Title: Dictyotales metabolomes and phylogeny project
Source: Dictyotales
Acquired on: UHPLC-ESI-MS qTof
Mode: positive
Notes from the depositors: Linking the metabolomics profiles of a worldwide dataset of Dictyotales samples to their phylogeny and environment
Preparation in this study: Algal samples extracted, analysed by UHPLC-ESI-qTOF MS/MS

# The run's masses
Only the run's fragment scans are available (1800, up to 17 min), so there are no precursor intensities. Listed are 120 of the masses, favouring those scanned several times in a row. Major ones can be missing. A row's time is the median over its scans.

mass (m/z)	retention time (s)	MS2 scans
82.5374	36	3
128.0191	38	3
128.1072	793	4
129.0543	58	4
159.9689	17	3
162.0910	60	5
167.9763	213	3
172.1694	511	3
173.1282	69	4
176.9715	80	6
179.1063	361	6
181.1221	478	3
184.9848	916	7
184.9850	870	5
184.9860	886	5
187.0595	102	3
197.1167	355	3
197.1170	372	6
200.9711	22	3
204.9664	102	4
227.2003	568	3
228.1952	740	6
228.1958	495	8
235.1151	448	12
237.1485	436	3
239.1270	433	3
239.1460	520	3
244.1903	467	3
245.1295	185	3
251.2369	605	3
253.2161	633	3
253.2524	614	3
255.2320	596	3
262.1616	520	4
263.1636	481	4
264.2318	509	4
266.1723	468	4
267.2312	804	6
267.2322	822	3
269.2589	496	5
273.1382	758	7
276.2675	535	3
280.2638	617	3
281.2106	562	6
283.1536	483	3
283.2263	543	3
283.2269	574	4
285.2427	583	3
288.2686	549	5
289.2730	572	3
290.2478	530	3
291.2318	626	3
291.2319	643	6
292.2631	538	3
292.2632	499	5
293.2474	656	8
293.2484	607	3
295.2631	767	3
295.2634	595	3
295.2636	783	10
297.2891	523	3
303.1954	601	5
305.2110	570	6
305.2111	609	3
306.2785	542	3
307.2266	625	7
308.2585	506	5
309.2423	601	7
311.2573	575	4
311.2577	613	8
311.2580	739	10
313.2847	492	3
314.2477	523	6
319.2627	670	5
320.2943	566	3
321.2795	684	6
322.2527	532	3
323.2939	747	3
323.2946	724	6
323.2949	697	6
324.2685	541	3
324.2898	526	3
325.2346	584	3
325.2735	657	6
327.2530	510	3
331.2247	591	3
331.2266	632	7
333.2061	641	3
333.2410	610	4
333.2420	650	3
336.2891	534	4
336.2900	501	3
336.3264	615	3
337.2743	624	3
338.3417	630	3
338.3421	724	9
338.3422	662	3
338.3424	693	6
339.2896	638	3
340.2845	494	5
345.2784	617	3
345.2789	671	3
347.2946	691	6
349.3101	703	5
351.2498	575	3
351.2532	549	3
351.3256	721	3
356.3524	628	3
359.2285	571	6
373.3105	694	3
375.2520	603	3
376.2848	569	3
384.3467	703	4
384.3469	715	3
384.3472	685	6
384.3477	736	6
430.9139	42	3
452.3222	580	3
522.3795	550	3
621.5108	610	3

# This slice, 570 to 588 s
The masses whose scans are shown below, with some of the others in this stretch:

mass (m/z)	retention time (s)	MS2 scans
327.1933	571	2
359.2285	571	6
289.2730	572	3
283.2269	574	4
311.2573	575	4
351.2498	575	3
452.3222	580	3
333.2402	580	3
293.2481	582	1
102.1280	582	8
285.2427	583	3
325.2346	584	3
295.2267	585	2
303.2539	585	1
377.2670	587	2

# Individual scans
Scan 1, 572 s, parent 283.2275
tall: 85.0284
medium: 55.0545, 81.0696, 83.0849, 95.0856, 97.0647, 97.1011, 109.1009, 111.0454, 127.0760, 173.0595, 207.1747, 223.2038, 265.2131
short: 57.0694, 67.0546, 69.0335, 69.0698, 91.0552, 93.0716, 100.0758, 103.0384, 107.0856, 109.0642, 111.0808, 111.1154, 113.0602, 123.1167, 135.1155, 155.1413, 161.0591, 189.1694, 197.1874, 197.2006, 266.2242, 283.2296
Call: Likely formula C17H30O3 ([M+H]+, ion C17H31O3+).

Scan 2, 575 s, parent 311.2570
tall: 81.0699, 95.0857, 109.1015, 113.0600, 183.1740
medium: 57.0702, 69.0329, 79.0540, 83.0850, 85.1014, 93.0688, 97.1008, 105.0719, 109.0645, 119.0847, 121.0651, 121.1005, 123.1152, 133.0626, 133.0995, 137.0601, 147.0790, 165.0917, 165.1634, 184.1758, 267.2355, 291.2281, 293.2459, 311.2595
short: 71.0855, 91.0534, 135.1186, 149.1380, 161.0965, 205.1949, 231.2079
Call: Assigned product ions: 183.1740 C12H23O+, 113.0600 C6H9O2+, 95.0857 C7H11+. Ion formula C19H35O3+; adduct and structure open.

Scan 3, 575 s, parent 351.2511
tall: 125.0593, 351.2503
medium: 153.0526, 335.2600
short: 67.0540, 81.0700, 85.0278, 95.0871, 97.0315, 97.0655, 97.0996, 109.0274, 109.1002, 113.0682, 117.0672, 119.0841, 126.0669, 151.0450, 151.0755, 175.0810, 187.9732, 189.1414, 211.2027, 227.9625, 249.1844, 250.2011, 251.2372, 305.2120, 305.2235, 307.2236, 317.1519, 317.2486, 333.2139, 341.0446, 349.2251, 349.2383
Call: Tentative composition C19H36NaO4+. This scan alone may not settle the call.

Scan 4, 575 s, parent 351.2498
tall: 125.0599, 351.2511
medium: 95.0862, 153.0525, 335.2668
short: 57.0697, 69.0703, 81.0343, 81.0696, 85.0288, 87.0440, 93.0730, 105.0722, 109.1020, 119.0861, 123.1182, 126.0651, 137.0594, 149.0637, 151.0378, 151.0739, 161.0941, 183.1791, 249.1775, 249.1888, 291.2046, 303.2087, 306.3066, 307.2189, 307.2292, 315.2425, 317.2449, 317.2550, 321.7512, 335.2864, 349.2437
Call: Tentative composition C19H36NaO4+. This scan alone may not settle the call.

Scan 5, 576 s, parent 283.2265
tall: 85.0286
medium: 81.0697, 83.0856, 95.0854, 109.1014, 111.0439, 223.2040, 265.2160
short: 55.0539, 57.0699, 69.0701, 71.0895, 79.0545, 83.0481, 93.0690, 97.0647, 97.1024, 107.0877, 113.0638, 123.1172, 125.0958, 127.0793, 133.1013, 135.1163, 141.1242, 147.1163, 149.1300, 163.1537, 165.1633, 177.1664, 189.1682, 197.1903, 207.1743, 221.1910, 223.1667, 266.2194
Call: Ion formula C17H31O3+; adduct and structure open.

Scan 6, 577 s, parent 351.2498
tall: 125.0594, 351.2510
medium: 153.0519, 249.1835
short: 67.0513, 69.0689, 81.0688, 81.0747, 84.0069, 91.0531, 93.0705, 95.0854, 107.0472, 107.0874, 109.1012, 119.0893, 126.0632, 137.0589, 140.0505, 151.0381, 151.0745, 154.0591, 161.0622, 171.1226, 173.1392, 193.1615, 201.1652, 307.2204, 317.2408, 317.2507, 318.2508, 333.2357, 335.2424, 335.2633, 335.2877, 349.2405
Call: Tentative composition C19H36NaO4+.

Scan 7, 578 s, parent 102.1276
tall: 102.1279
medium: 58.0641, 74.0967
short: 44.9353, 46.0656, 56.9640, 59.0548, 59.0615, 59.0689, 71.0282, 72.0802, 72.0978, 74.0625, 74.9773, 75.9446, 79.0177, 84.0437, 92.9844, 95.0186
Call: Losses from the precursor: C2H4 to 74.0967, C4H8 to 46.0656. Ion formula C6H16N+; adduct and structure open. This scan alone may not settle the call.

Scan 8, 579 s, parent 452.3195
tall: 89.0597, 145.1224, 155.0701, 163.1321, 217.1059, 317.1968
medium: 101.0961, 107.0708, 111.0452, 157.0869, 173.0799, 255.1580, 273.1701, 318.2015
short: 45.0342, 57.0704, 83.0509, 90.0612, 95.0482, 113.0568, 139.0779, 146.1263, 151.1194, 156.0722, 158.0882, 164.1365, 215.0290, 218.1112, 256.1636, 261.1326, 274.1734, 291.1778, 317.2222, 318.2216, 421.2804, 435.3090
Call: [M+NH4]+ of C22H42O8; best candidate, uncertain: Bis[2-(2-butoxyethoxy)ethyl] hexandioate, CCCCOCCOCCOC(=O)CCCCC(=O)OCCOCCOCCCC.
Structure candidates for C22H42O8 [M+NH4]+, most likely first: Bis[2-(2-butoxyethoxy)ethyl] hexandioate, CCCCOCCOCCOC(=O)CCCCC(=O)OCCOCCOCCCC: 56%; bis[2-(2-butoxyethoxy)ethyl] 2-propylpropanedioate, CCCCOCCOCCOC(=O)C(CCC)C(=O)OCCOCCOCCCC: 3%; none of these: 41%

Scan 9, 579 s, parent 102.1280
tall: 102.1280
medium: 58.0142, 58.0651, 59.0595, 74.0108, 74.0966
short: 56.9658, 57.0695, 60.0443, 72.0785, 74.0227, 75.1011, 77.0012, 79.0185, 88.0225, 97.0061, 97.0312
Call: Losses from the precursor: C2H4 to 74.0966, C2H7N to 57.0695. Ion formula C6H16N+; adduct and structure open. This scan alone may not settle the call.

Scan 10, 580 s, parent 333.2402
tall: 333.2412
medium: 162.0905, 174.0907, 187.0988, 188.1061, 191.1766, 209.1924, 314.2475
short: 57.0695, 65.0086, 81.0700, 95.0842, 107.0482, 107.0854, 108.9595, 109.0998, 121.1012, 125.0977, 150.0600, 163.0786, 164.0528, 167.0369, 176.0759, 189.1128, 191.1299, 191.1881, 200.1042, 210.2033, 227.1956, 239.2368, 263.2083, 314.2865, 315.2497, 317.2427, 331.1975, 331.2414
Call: Tentative composition C21H33O3+. This scan alone may not settle the call.

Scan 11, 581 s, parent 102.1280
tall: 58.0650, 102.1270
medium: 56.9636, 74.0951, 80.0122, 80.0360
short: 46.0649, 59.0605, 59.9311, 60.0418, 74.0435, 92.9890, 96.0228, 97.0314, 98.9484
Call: Losses from the precursor: C4H8 to 46.0649. [M+H]+ of C6H15N; best candidate, uncertain: Triethylamine, CCN(CC)CC.

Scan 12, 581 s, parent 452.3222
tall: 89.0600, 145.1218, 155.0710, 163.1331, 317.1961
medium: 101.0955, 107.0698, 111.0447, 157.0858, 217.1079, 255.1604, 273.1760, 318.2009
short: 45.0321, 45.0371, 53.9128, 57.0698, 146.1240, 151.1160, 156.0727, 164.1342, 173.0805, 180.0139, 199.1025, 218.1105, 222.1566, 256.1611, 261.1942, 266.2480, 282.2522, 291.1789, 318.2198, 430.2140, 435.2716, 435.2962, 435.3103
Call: Fragments: 163.1331 C8H19O3+, 155.0710 C8H11O3+, 145.1218 C8H17O2+, 89.0600 C4H9O2+. [M+NH4]+ of C22H42O8; probably Bis[2-(2-butoxyethoxy)ethyl] hexandioate, CCCCOCCOCCOC(=O)CCCCC(=O)OCCOCCOCCCC or a near isomer.
Structure candidates for C22H42O8 [M+NH4]+, most likely first: Bis[2-(2-butoxyethoxy)ethyl] hexandioate, CCCCOCCOCCOC(=O)CCCCC(=O)OCCOCCOCCCC: 23%; bis[2-(2-butoxyethoxy)ethyl] 2-propylpropanedioate, CCCCOCCOCCOC(=O)C(CCC)C(=O)OCCOCCOCCCC: 4%; bis[2-(2-butoxyethoxy)ethyl] 3-methylpentanedioate, CCCCOCCOCCOC(=O)CC(C)CC(=O)OCCOCCOCCCC: 4%; none of these: 69%

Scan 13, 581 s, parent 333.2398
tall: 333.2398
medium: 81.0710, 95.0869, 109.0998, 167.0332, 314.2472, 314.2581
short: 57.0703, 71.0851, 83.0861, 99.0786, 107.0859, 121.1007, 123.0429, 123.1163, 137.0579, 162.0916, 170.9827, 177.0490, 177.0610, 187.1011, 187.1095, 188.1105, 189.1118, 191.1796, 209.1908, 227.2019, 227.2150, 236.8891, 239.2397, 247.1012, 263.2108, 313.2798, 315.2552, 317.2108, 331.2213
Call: Fragments with one fitting formula: 123.1163 C9H15+, 121.1007 C9H13+, 107.0859 C8H11+, 71.0851 C5H11+, 57.0703 C4H9+. No formula scored well. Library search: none.

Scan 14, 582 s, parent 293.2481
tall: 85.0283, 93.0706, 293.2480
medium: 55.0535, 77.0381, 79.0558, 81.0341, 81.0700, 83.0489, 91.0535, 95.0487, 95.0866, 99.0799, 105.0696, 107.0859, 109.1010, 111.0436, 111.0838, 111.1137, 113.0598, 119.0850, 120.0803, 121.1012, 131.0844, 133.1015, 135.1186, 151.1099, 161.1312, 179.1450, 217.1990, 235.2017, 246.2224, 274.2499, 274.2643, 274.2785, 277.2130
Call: Fragments with one fitting formula: 109.1010 C8H13+, 105.0696 C8H9+, 93.0706 C7H9+, 85.0283 C4H5O2+, 81.0700 C6H9+. No formula scored well. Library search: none.

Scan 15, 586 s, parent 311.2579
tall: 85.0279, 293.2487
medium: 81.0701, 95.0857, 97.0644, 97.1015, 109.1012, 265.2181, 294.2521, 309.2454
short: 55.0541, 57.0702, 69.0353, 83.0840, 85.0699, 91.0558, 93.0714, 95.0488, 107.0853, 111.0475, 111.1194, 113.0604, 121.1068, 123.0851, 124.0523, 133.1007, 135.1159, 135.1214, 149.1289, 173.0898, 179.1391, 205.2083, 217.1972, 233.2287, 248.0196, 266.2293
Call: Losses from the precursor: H2O to 293.2487. Likely formula C19H34O3 ([M+H]+, ion C19H35O3+).
Structure candidates for C19H34O3 [M+H]+, most likely first: 2-[(2S)-2-hydroxytridecyl]-6-methyl-2,3-dihydropyran-4-one, CCCCCCCCCCCC(O)CC1CC(=O)C=C(C)O1: 16%; none of these: 84%

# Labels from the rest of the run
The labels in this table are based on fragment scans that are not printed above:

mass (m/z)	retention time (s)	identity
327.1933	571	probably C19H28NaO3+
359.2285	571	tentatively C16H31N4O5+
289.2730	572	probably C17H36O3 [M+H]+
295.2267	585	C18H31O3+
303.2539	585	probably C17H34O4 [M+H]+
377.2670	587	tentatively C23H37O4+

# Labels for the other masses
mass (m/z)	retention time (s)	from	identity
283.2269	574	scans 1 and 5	probably C17H30O3 [M+H]+
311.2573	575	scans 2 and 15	probably C19H34O3 [M+H]+
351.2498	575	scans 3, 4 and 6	tentatively C19H36NaO4+
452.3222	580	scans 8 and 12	likely Bis[2-(2-butoxyethoxy)ethyl] hexandioate or an isomer, C22H42O8 [M+NH4]+, usually a lab contaminant
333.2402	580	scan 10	tentatively C21H33O3+
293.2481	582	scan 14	not assigned
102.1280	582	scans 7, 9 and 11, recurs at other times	tentatively Triethylamine, C6H15N [M+H]+, usually a lab contaminant (perhaps background, or a peak's tail)
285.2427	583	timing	probably [M+H-H2O]+ of the molecule that gives 303.2539 (C17H34O4)
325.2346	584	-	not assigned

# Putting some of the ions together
- At 585 s, 2 masses probably come from one molecule, C17H34O4: 303.2539 [M+H]+ and 285.2427 [M+H-H2O]+.